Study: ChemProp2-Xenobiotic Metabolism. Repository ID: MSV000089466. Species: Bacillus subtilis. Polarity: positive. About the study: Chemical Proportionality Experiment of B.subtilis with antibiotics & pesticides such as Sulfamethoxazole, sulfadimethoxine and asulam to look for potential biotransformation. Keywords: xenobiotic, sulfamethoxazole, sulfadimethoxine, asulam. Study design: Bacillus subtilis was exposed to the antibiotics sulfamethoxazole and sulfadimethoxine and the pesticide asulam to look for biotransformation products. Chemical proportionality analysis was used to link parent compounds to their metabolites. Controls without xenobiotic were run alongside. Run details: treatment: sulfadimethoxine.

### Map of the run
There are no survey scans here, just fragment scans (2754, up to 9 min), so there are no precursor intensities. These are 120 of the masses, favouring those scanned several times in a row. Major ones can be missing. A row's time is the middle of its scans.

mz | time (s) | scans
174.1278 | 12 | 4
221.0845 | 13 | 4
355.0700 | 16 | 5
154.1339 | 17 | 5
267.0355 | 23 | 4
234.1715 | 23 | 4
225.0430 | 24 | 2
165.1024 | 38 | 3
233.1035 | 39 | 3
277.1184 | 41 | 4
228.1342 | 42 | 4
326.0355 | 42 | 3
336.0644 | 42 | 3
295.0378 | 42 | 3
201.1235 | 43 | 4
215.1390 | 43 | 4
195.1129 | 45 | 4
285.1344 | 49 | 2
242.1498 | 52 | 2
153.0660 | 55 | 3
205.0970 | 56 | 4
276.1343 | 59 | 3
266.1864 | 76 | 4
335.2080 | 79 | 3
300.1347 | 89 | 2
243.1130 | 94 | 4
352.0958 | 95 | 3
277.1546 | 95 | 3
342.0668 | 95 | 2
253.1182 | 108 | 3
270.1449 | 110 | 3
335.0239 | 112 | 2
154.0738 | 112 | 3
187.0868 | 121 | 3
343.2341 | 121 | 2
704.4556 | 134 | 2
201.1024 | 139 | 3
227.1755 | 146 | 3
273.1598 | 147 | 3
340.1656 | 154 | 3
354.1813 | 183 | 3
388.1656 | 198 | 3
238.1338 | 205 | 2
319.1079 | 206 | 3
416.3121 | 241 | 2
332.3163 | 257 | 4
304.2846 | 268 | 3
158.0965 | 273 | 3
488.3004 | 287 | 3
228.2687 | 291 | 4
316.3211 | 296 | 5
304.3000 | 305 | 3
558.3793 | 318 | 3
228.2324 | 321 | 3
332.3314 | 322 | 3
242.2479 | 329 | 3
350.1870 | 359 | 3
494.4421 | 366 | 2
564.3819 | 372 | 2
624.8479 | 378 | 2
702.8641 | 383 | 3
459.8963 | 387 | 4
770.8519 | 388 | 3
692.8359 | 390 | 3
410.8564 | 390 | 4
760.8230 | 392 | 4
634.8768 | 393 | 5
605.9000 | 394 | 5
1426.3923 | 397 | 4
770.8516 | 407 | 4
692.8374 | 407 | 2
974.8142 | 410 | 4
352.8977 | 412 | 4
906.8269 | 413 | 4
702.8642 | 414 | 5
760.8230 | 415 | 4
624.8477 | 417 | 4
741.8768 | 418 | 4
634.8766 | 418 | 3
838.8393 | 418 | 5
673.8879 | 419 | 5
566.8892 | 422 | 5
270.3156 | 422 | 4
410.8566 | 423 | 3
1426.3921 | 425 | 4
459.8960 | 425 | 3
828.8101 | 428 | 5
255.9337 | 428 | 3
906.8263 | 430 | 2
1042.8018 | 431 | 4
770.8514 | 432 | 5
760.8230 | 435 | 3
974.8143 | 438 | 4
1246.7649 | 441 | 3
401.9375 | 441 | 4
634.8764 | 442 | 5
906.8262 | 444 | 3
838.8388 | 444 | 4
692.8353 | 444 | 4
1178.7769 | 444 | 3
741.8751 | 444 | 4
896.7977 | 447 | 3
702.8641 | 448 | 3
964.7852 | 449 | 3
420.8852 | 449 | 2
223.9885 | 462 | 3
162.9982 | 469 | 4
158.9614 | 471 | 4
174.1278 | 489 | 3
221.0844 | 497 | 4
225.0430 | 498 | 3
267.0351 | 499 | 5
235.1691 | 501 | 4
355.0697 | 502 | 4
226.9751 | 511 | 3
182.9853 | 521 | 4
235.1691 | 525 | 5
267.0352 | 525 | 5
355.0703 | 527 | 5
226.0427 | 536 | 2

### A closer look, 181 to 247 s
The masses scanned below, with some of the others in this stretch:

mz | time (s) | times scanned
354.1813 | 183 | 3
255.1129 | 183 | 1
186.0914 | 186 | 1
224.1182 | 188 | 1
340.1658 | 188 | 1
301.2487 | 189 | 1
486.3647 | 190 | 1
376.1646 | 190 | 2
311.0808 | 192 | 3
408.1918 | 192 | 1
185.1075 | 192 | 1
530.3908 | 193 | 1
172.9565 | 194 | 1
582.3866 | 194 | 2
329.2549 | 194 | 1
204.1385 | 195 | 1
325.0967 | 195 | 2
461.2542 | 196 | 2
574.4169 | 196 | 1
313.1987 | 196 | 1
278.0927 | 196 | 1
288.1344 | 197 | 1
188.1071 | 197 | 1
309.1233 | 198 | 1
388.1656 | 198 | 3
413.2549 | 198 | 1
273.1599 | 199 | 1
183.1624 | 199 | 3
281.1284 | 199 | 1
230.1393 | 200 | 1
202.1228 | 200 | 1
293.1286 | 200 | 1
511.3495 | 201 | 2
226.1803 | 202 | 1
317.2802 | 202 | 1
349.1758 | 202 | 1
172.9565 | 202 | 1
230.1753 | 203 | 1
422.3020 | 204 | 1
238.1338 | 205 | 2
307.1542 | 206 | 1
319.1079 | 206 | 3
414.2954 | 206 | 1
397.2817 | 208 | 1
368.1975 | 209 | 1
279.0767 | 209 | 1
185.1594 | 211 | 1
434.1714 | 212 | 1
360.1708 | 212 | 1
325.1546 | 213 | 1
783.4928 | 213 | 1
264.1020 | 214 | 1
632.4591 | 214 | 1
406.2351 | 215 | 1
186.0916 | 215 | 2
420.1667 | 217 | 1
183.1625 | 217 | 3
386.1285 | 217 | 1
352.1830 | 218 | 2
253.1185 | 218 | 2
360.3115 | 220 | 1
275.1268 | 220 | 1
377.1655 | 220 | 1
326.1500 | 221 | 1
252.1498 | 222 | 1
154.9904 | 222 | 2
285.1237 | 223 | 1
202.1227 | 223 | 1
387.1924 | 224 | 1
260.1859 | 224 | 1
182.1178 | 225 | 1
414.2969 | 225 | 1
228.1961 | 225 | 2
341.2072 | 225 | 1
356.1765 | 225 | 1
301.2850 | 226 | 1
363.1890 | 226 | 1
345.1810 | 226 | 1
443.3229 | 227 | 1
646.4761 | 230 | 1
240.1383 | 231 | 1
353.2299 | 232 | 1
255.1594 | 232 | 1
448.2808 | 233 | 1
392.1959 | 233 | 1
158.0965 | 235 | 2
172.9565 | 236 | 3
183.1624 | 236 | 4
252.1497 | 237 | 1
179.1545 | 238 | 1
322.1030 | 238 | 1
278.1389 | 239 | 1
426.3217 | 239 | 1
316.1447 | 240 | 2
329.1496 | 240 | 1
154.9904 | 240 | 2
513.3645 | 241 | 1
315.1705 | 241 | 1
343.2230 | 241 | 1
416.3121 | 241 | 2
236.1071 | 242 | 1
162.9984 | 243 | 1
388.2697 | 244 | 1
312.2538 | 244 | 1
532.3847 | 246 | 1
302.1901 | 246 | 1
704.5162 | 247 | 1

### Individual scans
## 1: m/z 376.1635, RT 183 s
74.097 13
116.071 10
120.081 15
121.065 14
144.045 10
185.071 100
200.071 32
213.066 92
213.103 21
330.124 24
Ion formula probably C20H23N3NaO3+. This ion alone may not settle the call.

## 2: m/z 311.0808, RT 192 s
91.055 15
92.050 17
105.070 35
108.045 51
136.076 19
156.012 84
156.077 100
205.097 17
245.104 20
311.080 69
Fragments: 245.104 C12H13N4O2+, 156.077 C6H10N3O2+, 156.012 C6H6NO2S+, 108.045 C6H6NO+. C12H14N4O4S, [M+H]+: Sulfadimethoxine or an isomer (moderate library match). COc1cc(NS(=O)(=O)c2ccc(N)cc2)nc(OC)n1 The spectrum does not separate it from Sulfadoxine (COc1ncnc(NS(=O)(=O)c2ccc(N)cc2)c1OC). Class: Benzene and substituted derivatives.

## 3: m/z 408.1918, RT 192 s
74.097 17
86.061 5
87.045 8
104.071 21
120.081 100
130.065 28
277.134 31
Peaks explained: 277.134 C18H17N2O+, 130.065 C9H8N+, 120.081 C8H10N+, 104.071 C4H10NO2+, 87.045 C4H7O2+, 74.097 C4H12N+. Likely formula C23H25N3O4 ([M+H]+, ion C23H26N3O4+). Class: Carboxylic acids and derivatives.
Ranked candidates for C23H25N3O4 [M+H]+:
  O=C(O)CCCNC(=O)C(Cc1ccccc1)NC(=O)Cc1c[nH]c2ccccc12 (in silico) (0.21)
  not listed (0.79)

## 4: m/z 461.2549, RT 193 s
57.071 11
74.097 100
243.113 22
Small ions: 74.097 C4H12N+. Formula candidates: C27H33N4O3+, score 0.42. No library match.

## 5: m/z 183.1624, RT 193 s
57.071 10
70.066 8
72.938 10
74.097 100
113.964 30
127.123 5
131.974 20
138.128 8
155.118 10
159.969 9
Small ions: 138.128 C9H16N+, 127.123 C7H15N2+. Formula: undetermined. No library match.

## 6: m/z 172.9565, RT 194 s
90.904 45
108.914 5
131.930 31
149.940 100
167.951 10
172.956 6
Likely inorganic or metal-containing ion.

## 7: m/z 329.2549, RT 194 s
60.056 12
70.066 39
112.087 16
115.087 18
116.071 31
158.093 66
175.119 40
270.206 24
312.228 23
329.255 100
Peaks explained: 175.119 C6H15N4O2+, 158.093 C6H12N3O2+, 70.066 C4H8N+. [M+H]+, C16H32N4O3, CCCCCCCCCC(=O)NC(CCCN=C(N)N)C(=O)O, C10:0 N-Acyl Arginine [level 2] A positional isomer or stereoisomer could give the same spectrum.

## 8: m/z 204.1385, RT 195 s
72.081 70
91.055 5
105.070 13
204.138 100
Peaks explained: 105.070 C8H9+, 91.055 C7H7+, 72.081 C4H10N+. The ion is C13H18NO+.
Ranked candidates for C13H17NO [M+H]+:
  3-phenyl-1-(pyrrolidin-1-yl)propan-1-one, O=C(CCc1ccccc1)N1CCCC1 (0.46)
  not listed (0.54)

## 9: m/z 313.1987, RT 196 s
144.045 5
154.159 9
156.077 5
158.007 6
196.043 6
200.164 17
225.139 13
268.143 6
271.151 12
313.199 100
Precursor loses C3H6 to 271.151. Small ions: 156.077 C6H10N3O2+, 154.159 C10H20N+. Formula: undetermined. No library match.

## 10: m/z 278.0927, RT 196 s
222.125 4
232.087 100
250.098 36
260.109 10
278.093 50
Peaks explained: 250.098 C15H12N3O+, 232.087 C15H10N3+. The ion is C16H12N3O2+.
Ranked candidates for C16H11N3O2 [M+H]+:
  2-indolo[3,2-b]quinoxalin-6-ylacetic acid, O=C(O)Cn1c2ccccc2c2nc3ccccc3nc21 (0.18)
  2,6-dipyridin-2-ylpyridine-4-carboxylic acid, O=C(O)c1cc(-c2ccccn2)nc(-c2ccccn2)c1 (0.11)
  Indirubin-3'-monoxime, O=Nc1c(-c2c(O)[nH]c3ccccc23)[nH]c2ccccc12 (0.03)
  not listed (0.68)

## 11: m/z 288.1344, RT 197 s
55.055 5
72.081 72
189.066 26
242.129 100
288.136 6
Peaks explained: 242.129 C14H16N3O+, 189.066 C10H9N2O2+, 72.081 C4H10N+, 55.055 C4H7+. The ion is C15H18N3O3+. Class: Carboxylic acids and derivatives.

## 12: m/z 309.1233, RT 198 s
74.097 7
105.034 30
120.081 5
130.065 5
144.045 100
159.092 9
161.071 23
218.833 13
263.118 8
Likely formula C18H16N2O3 ([M+H]+, ion C18H17N2O3+).
Ranked candidates for C18H16N2O3 [M+H]+:
  N-Benzoyl-L-Tryptophan, O=C(NC(Cc1c[nH]c2ccccc12)C(=O)O)c1ccccc1 (0.10)
  2-(1H-indole-2-carbonylamino)-3-phenylpropanoic acid, O=C(NC(Cc1ccccc1)C(=O)O)c1cc2ccccc2[nH]1 (0.05)
  not listed (0.85)

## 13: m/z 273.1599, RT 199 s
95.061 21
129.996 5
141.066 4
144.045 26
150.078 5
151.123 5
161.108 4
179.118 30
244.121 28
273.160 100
Assigned product ions: 179.118 C10H15N2O+, 144.045 C9H6NO+, 95.061 C5H7N2+. Likely formula C16H20N2O2 ([M+H]+, ion C16H21N2O2+).

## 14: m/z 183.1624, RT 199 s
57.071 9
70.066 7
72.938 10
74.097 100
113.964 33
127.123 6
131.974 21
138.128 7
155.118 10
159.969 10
Small ions: 138.128 C9H16N+, 127.123 C7H15N2+. Formula: undetermined. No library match.

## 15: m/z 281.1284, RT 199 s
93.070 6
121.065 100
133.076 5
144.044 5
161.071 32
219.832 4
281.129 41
Assigned ions: 161.071 C9H9N2O+, 121.065 C8H9O+, 93.070 C7H9+. Likely formula C17H16N2O2 ([M+H]+, ion C17H17N2O2+).
Ranked candidates for C17H16N2O2 [M+H]+:
  O=C1Nc2ccccc2C1C=NCCc1ccc(O)cc1 (0.06)
  N-[2-(4-hydroxyphenyl)ethyl]-1H-indole-2-carboxamide, O=C(NCCc1ccc(O)cc1)c1cc2ccccc2[nH]1 (0.04)
  not listed (0.90)

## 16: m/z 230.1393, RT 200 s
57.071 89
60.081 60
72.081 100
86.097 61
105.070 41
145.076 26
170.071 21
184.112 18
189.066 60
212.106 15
Fragment formulas: 86.097 C5H12N+, 72.081 C4H10N+, 57.071 C4H9+. Likely formula C11H19NO4 ([M+H]+, ion C11H20NO4+). Class: Carboxylic acids and derivatives.
Ranked candidates for C11H19NO4 [M+H]+:
  CCC(C)C(=O)C(=O)NC(C(=O)O)C(C)C (in silico) (0.13)
  3-methyl-2-[(4-methyl-2-oxopentanoyl)amino]butanoic acid, CC(C)CC(=O)C(=O)NC(C(=O)O)C(C)C (in silico) (0.06)
  not listed (0.81)

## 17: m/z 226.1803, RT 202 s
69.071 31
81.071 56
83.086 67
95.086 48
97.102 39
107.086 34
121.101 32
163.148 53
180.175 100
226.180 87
Assigned product ions: 180.175 C12H22N+, 163.148 C12H19+, 97.102 C7H13+, 95.086 C7H11+, 83.086 C6H11+, 81.071 C6H9+. The ion is C13H24NO2+.
Ranked candidates:
  13-amino-13-oxotridecanoic acid, NC(=O)CCCCCCCCCCCC(=O)O as [M+H-H2O]+ (in silico) (0.09)
  azacyclotetradecane-2,14-dione, O=C1CCCCCCCCCCCC(=O)N1 as [M+H]+ (0.03)
  12-(methylamino)-12-oxododecanoic acid, CNC(=O)CCCCCCCCCCC(=O)O as [M+H-H2O]+ (0.03)
  not listed (0.85)

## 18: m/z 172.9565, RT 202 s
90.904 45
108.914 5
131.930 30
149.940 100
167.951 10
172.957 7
Likely inorganic or metal-containing ion.

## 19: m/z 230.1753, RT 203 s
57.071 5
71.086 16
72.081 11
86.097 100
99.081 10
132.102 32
Assigned product ions: 132.102 C6H14NO2+, 86.097 C5H12N+, 71.086 C5H11+. Likely formula C12H23NO3 ([M+H]+, ion C12H24NO3+). Class: Carboxylic acids and derivatives.

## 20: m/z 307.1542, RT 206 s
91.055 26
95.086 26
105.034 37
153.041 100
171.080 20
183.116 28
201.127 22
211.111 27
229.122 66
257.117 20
Assigned ions: 229.122 C15H17O2+, 105.034 C7H5O+. Likely formula C17H22O5 ([M+H]+, ion C17H23O5+).

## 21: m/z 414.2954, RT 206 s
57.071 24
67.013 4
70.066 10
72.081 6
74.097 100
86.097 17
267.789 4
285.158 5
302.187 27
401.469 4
Small ions: 86.097 C5H12N+, 72.081 C4H10N+, 70.066 C4H8N+. Possible markers: 86.097 (leucine or isoleucine immonium). Formula: undetermined. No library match.

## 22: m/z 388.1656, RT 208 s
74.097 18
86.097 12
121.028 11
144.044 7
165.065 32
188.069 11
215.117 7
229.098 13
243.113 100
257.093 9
Likely formula C23H21N3O3 ([M+H]+, ion C23H22N3O3+). A better scan would help confirm this.

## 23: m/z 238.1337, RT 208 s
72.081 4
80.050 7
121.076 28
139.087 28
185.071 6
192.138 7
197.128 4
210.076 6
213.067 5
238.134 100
Peaks explained: 121.076 C7H9N2+, 80.050 C5H6N+, 72.081 C4H10N+. Ion formula probably C15H16N3+.

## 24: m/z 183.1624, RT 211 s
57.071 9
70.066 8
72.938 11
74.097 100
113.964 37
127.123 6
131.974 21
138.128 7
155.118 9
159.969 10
Small ions: 138.128 C9H16N+, 127.123 C7H15N2+. Formula: undetermined. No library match.

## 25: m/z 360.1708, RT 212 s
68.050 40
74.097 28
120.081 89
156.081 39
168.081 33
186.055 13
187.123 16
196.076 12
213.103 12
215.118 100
Likely formula C22H21N3O2 ([M+H]+, ion C22H22N3O2+).

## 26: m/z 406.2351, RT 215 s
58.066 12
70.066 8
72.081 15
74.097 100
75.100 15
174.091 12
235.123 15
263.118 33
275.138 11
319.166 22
Small ions: 72.081 C4H10N+, 70.066 C4H8N+. Formula: undetermined. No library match.

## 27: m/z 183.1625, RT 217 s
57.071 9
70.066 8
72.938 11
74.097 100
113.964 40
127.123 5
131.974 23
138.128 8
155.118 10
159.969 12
Small ions: 138.128 C9H16N+, 127.123 C7H15N2+. Formula: undetermined. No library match.

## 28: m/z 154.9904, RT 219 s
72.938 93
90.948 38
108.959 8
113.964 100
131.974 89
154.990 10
Likely inorganic or metal-containing ion.

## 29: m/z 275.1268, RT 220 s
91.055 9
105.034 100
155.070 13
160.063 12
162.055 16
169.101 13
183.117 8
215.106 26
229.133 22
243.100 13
Precursor loses CH4O to 243.100, C2H4O2 to 215.106. Assigned product ions: 215.106 C14H15O2+, 169.101 C13H13+, 105.034 C7H5O+. Likely formula C16H18O4 ([M+H]+, ion C16H19O4+).
Ranked candidates for C16H18O4 [M+H]+:
  COC(=O)C1(CCC(=O)c2ccccc2)CCCC1=O (0.07)
  COC(=O)C1(CC(=O)c2ccccc2)CCCCC1=O (in silico) (0.04)
  COC(=O)C1CCCCC1C(=O)C(=O)c1ccccc1 (0.03)
  not listed (0.86)

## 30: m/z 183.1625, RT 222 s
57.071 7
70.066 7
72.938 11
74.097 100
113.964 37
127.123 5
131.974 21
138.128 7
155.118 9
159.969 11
Small ions: 138.128 C9H16N+, 127.123 C7H15N2+. Formula: undetermined. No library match.

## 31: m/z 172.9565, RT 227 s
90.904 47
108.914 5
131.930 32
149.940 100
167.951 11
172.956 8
Likely inorganic or metal-containing ion.

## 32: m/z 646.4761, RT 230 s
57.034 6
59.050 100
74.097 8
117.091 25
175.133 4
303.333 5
Small ions: 117.091 C6H13O2+, 74.097 C4H12N+. Formula: undetermined. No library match.

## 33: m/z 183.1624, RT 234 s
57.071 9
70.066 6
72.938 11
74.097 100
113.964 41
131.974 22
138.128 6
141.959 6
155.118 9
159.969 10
Small ions: 138.128 C9H16N+. Formula: undetermined. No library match.

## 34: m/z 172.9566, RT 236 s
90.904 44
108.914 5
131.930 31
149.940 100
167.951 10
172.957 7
Likely inorganic or metal-containing ion.

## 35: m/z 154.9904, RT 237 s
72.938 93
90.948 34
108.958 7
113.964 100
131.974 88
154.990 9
Likely inorganic or metal-containing ion.

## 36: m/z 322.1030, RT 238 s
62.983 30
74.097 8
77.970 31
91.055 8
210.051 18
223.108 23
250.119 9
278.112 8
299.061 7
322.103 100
Precursor loses CO2 to 278.112. Small ions: 91.055 C7H7+. Possible markers: 91.055 (benzyl or tropylium). Formula: undetermined. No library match.

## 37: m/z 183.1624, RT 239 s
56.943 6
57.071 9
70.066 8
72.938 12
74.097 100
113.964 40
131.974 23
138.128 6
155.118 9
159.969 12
Small ions: 138.128 C9H16N+. Formula: undetermined. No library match.

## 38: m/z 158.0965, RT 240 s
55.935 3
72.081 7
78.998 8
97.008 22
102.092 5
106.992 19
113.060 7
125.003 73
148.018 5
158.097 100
Ion formula probably C11H12N+. Possibly formed in the source. Some main peaks are unassigned, so the spectrum may be mixed.

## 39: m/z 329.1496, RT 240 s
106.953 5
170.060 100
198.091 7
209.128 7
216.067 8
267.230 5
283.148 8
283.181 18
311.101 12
Assigned ions: 209.128 C11H17N2O2+, 198.091 C13H12NO+, 170.060 C11H8NO+. Likely formula C18H20N2O4 ([M+H]+, ion C18H21N2O4+).

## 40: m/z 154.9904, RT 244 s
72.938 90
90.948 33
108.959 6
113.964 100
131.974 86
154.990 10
Likely inorganic or metal-containing ion.

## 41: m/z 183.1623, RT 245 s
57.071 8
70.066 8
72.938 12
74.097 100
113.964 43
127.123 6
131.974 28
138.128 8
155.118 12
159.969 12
Small ions: 138.128 C9H16N+, 127.123 C7H15N2+. Formula: undetermined. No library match.

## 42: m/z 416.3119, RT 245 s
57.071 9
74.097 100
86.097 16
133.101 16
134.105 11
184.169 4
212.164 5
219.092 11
Small ions: 133.101 C10H13+, 86.097 C5H12N+. Possible markers: 86.097 (leucine or isoleucine immonium). Formula: undetermined. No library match.

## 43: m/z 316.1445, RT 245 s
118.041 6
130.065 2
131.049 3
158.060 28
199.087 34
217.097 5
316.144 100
Likely formula C20H17N3O ([M+H]+, ion C20H18N3O+). Class: Indoles and derivatives.

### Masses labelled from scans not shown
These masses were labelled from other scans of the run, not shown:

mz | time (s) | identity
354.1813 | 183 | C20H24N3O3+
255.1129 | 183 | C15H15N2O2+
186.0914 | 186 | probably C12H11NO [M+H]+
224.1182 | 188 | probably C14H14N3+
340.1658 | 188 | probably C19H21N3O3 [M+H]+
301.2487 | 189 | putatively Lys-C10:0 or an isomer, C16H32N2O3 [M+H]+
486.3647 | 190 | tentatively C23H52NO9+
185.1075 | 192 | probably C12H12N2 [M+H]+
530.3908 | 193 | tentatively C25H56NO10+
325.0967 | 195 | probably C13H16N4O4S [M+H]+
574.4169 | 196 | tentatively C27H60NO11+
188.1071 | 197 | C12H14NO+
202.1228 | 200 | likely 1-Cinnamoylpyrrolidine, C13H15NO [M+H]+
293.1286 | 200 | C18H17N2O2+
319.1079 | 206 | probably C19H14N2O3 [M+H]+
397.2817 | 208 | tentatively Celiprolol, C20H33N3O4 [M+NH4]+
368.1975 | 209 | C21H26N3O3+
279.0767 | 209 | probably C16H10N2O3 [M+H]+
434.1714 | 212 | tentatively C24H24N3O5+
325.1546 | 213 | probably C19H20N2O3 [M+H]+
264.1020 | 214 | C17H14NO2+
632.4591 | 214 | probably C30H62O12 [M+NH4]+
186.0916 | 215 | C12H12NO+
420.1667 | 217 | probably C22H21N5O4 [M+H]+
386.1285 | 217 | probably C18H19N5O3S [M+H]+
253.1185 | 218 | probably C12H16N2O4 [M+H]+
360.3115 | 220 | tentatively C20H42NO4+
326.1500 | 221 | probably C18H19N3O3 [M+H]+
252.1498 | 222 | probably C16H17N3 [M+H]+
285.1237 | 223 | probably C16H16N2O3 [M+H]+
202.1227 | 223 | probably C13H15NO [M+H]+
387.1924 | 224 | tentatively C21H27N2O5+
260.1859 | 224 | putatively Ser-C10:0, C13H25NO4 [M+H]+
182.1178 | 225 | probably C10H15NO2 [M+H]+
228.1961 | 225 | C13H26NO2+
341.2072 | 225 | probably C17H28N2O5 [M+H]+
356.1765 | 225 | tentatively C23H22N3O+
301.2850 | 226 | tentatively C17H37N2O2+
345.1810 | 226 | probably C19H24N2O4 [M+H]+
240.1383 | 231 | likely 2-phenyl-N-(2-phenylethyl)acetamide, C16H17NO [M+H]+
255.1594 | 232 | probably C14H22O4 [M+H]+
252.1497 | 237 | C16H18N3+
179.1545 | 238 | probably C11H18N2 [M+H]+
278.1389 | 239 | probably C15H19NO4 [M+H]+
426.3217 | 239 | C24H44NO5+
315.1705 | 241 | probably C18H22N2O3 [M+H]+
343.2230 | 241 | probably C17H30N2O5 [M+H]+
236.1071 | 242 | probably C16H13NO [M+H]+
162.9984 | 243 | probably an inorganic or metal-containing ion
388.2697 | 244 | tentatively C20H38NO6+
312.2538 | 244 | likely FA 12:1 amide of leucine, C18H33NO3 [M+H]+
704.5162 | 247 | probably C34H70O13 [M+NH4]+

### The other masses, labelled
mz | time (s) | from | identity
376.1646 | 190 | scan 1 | tentatively C20H23N3NaO3+
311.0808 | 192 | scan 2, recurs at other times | tentatively Sulfadimethoxine or an isomer, C12H14N4O4S [M+H]+, often an added standard (perhaps background, or a peak's tail)
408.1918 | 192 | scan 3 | probably C23H25N3O4 [M+H]+
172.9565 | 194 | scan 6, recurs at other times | probably an inorganic or metal-containing ion (perhaps background, or a peak's tail)
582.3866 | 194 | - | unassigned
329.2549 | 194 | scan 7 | putatively C10:0 N-Acyl Arginine, C16H32N4O3 [M+H]+
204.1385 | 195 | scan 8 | C13H18NO+
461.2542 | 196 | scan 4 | unassigned
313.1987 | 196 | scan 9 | unassigned
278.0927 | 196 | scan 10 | C16H12N3O2+
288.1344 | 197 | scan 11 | C15H18N3O3+
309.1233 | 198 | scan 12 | probably C18H16N2O3 [M+H]+
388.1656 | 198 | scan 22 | probably C23H21N3O3 [M+H]+
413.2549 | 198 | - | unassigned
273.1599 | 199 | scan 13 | probably C16H20N2O2 [M+H]+
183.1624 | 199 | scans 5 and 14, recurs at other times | unassigned (perhaps background, or a peak's tail)
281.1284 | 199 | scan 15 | probably C17H16N2O2 [M+H]+
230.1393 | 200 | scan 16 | probably C11H19NO4 [M+H]+
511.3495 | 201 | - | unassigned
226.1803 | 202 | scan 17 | C13H24NO2+
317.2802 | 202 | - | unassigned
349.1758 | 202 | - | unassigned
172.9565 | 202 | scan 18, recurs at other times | probably an inorganic or metal-containing ion (perhaps background, or a peak's tail)
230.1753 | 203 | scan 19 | probably C12H23NO3 [M+H]+
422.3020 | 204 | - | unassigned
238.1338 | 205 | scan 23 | tentatively C15H16N3+
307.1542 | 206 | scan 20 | probably C17H22O5 [M+H]+
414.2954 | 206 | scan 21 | unassigned
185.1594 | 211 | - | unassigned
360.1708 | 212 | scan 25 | probably C22H21N3O2 [M+H]+
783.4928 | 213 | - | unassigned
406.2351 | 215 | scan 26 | unassigned
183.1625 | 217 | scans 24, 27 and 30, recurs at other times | unassigned (perhaps background, or a peak's tail)
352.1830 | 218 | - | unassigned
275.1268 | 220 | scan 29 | probably C16H18O4 [M+H]+
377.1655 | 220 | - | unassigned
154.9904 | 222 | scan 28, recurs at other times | probably an inorganic or metal-containing ion (perhaps background, or a peak's tail)
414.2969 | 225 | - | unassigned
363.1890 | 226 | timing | probably [M+Na]+ of the molecule that gives 341.2072 (C17H28N2O5)
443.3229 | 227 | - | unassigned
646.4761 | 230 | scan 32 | unassigned
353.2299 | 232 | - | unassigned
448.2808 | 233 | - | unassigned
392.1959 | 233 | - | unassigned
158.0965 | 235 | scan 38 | tentatively C11H12N+ (the spectrum may be mixed)
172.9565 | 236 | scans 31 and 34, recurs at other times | probably an inorganic or metal-containing ion (perhaps background, or a peak's tail)
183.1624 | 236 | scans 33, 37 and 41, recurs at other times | unassigned (perhaps background, or a peak's tail)
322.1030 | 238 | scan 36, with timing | probably [M+2Na-H]+ of the molecule that gives 278.1389 (C15H19NO4)
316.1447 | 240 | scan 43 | probably C20H17N3O [M+H]+
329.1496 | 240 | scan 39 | probably C18H20N2O4 [M+H]+
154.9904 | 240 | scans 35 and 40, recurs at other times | probably an inorganic or metal-containing ion (perhaps background, or a peak's tail)
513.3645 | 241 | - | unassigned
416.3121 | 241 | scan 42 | unassigned
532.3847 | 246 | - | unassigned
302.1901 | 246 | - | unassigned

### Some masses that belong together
- At 225 s, 2 masses probably come from one molecule, C17H28N2O5: 341.2072 [M+H]+ and 363.1890 [M+Na]+.
- At 239 s, 2 masses probably come from one molecule, C15H19NO4: 278.1389 [M+H]+ and 322.1030 [M+2Na-H]+.